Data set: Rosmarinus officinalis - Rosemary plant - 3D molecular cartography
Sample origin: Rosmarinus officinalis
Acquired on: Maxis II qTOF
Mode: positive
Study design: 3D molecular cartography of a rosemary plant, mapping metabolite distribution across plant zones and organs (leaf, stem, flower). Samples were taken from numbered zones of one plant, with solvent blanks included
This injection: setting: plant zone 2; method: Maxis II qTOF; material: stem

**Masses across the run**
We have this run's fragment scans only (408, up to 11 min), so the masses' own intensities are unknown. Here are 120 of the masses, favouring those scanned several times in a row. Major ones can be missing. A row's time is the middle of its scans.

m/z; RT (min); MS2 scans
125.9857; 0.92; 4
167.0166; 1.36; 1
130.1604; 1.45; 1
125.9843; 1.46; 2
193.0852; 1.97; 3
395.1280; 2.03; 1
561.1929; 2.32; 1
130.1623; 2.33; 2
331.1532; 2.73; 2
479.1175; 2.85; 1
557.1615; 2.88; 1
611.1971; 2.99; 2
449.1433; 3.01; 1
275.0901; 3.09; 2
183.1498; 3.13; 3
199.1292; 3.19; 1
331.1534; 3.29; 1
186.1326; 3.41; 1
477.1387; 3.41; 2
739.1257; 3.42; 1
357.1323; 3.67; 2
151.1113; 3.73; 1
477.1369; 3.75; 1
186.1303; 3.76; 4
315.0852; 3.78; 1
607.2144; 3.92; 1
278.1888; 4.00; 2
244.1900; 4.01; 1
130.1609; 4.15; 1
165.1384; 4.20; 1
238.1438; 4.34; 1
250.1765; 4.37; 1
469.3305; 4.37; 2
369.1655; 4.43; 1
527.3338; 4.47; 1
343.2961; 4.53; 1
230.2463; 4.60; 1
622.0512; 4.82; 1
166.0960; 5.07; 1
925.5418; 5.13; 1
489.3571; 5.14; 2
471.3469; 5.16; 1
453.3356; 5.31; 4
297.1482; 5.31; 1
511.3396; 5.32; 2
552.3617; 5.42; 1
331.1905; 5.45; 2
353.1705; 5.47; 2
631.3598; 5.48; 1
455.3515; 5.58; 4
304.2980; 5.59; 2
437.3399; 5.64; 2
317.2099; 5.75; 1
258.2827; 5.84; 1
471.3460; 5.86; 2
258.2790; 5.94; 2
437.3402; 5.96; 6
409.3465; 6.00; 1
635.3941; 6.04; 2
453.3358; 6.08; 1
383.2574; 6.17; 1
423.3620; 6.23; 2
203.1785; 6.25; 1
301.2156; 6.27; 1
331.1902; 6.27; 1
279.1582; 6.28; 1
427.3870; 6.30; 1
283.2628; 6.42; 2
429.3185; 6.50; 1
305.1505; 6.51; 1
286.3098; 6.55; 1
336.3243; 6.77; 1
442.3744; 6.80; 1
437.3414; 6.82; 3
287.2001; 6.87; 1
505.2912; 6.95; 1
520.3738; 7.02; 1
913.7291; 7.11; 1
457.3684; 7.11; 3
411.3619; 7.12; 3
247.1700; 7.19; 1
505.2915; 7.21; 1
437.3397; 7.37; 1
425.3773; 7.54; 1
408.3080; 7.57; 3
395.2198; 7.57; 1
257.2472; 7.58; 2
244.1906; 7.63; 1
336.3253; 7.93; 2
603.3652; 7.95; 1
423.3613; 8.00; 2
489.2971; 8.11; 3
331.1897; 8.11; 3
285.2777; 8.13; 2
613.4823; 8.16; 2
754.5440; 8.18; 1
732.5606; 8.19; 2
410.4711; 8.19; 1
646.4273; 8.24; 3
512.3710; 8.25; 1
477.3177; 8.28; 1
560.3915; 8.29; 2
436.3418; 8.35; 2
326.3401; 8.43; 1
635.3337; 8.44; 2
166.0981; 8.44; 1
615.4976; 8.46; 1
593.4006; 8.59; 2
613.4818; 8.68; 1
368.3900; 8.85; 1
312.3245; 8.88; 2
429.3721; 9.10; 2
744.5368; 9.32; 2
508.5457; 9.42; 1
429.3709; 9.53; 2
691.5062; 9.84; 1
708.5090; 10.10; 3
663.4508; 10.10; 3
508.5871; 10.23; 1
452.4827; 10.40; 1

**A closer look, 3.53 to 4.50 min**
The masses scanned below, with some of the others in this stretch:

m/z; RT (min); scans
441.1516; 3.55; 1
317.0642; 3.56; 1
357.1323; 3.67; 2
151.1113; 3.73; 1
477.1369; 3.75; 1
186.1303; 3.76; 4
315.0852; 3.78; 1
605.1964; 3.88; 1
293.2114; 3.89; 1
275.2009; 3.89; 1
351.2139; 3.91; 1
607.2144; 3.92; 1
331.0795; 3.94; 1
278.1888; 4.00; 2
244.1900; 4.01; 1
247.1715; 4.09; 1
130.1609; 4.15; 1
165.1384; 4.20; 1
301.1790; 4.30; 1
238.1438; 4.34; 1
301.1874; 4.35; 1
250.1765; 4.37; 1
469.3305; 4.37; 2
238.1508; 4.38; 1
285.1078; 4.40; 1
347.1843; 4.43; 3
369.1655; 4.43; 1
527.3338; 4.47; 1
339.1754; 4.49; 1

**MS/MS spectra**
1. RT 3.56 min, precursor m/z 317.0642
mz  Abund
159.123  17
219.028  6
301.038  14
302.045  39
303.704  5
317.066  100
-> Tentative composition C16H13O7+.

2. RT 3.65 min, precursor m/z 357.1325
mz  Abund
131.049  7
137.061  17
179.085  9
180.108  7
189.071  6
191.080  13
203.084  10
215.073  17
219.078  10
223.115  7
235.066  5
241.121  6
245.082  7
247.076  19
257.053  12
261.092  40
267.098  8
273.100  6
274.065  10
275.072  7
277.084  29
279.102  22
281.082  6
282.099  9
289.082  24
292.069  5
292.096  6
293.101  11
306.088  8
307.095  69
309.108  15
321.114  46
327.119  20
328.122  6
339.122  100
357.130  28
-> Likely formula C20H20O6 ([M+H]+, ion C20H21O6+). Confidence 0.88.
Fragment ions:
- 357.130: C20H21O6+ (precursor)
- 339.122: C20H19O5+
- 321.114: C20H17O4+
- 307.095: C19H15O4+
- 293.101: C15H17O6+
- 281.082: C17H13O4+
- 279.102: C18H15O3+
- 277.084: C18H13O3+
- 275.072: C18H11O3+
- 261.092: C18H13O2+
- 247.076: C17H11O2+
- 241.121: C16H17O2+
- 203.084: C16H11+
- 179.085: C14H11+
- 131.049: C9H7O+
Structure candidates, most likely first:
- Balanophonin, COc1cc(C2Oc3c(OC)cc(C=CC=O)cc3C2CO)ccc1O as [M+H]+, p=0.45
- COc1cc2c(cc1O)-c1c(OC)cc(C=CC=O)cc1C(CO)C2O as [M+H]+, p=0.17
- COc1cc(C2Oc3c(OC)cc(C(=O)CCO)cc3C2CO)ccc1O as [M+H-H2O]+, p=0.05
- COc1ccc(C2Oc3c(OC)cc(C=CC=O)cc3C2CO)cc1O as [M+H]+, p=0.04
- not listed, p=0.29

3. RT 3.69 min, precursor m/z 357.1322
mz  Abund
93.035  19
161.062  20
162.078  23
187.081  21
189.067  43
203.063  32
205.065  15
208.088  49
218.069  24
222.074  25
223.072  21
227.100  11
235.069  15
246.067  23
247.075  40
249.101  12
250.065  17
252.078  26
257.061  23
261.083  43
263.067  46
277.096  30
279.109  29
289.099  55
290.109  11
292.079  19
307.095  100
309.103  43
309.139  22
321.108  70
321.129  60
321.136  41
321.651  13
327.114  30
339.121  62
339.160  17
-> The ion is C20H21O6+. A better scan would help confirm this. Some main peaks are unassigned, so the spectrum may be mixed.

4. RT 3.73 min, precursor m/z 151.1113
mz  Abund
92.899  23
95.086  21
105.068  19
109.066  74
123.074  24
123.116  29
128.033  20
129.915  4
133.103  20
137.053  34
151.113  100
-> Likely formula C10H14O ([M+H]+, ion C10H15O+). Confidence 0.70.
Fragment ions:
- 151.113: C10H15O+ (precursor)
- 123.116: C9H15+
- 109.066: C7H9O+
- 105.068: C8H9+
- 95.086: C7H11+
Structure candidates for C10H14O [M+H]+, most likely first:
- 2-Methyl-5-(prop-1-en-2-yl)cyclohex-3-enone, C=C(C)C1C=CC(C)C(=O)C1, p=0.44
- 1s-(-)-Verbenone, CC1=CC(=O)C2CC1C2(C)C, p=0.08
- 6-methyl-2-propan-2-ylcyclohexa-2,4-dien-1-one, CC(C)C1=CC=CC(C)C1=O, p=0.06
- not listed, p=0.42

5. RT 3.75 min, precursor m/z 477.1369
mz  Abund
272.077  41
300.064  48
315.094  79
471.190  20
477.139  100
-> The ion is C23H25O11+.

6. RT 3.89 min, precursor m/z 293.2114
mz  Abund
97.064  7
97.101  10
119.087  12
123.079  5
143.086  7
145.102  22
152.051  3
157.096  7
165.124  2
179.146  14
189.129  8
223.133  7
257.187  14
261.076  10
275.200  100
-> Likely formula C18H28O3 ([M+H]+, ion C18H29O3+). Confidence 0.81.
Fragment ions:
- 275.200: C18H27O2+
- 223.133: C13H19O3+
- 145.102: C11H13+
- 143.086: C11H11+
- 97.101: C7H13+
- 97.064: C6H9O+
Structure candidates for C18H28O3 [M+H]+, most likely first:
- FA 18:4+1O, CCC=CCC1C(=O)C=CC1CCCCCCCC(=O)O, p=0.15
- Mueggelone, CCC=CCC1OC1C=CC1CCCCCCCC(=O)O1, p=0.03
- 10-OPDA, CCC=CCC1C=CC(=O)C1CCCCCCCC(=O)O, p=0.03
- not listed, p=0.79

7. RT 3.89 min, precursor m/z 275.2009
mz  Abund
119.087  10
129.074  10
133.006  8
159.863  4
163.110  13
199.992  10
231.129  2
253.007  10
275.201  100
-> Tentative composition C18H27O2+. Another ion of the same compound would help confirm this.

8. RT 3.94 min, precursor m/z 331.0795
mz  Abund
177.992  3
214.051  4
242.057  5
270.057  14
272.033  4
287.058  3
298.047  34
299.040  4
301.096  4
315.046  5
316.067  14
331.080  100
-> Tentative composition C17H15O7+.

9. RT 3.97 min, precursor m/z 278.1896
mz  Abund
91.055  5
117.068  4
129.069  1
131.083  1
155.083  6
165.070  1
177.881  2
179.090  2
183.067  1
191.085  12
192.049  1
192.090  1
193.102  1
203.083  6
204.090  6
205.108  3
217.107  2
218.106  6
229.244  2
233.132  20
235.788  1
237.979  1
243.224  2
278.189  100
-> The ion is C20H24N+. A better scan would help confirm this.

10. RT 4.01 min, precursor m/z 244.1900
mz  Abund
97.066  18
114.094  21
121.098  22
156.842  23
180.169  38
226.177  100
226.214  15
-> The ion is C13H26NO3+. Some main peaks are unassigned, so the spectrum may be mixed.

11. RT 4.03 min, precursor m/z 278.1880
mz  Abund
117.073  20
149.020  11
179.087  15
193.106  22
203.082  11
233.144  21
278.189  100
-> Tentative composition C20H24N+. A better scan would help confirm this. Some main peaks are unassigned, so the spectrum may be mixed.

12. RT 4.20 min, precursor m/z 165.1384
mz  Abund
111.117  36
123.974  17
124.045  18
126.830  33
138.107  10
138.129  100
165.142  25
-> Tentative composition C10H17N2+. A better scan would help confirm this. Some main peaks are unassigned, so the spectrum may be mixed.

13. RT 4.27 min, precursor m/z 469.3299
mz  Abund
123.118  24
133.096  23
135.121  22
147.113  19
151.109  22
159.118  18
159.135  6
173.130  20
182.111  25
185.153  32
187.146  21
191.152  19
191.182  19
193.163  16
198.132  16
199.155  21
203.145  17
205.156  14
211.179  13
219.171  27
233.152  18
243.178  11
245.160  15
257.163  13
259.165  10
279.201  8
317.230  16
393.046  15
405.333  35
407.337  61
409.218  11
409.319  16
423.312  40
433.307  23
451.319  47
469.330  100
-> Tentative composition C30H45O4+. A better scan would help confirm this. Some main peaks are unassigned, so the spectrum may be mixed.

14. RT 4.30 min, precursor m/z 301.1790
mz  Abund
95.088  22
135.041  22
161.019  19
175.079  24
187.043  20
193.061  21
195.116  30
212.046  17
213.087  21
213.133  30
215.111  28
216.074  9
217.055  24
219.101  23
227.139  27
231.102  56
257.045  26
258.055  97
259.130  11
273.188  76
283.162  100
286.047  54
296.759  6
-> The ion is C19H25O3+. A better scan would help confirm this.

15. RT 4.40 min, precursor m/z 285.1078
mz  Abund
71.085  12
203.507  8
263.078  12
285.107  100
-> Tentative composition C15H18NaO4+. Another ion of the same compound would help confirm this.

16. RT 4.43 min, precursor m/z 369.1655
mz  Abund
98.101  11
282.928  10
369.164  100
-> The ion is C20H26NaO5+. Another ion of the same compound would help confirm this.

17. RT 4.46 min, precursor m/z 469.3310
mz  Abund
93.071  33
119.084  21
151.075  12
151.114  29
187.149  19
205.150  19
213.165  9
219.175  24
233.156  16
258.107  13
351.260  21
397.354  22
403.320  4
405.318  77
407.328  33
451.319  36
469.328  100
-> Tentative composition C30H45O4+. A better scan would help confirm this.

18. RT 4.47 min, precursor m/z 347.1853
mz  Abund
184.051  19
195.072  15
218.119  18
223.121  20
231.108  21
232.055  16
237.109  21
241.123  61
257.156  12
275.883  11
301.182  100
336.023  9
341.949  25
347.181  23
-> The ion is C20H27O5+.

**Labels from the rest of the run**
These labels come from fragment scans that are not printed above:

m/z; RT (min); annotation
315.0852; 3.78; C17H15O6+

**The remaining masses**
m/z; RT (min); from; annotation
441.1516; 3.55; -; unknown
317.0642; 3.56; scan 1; tentatively C16H13O7+
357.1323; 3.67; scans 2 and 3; probably C20H20O6 [M+H]+
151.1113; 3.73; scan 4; probably C10H14O [M+H]+
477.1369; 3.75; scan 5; probably C23H25O11+
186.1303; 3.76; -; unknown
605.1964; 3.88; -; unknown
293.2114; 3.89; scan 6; probably C18H28O3 [M+H]+
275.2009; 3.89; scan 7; tentatively C18H27O2+
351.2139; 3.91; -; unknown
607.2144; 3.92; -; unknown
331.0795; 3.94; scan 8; tentatively C17H15O7+
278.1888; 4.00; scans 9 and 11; probably C20H24N+
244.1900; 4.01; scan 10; probably C13H26NO3+ (the spectrum may be mixed)
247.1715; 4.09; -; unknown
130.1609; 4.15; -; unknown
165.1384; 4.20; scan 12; tentatively C10H17N2+ (the spectrum may be mixed)
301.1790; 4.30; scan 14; probably C19H25O3+
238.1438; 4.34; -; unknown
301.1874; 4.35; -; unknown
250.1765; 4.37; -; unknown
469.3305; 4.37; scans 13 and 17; tentatively C30H45O4+ (the spectrum may be mixed)
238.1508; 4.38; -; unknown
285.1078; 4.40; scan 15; tentatively C15H18NaO4+
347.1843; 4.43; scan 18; probably C20H27O5+
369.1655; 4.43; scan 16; probably C20H26NaO5+
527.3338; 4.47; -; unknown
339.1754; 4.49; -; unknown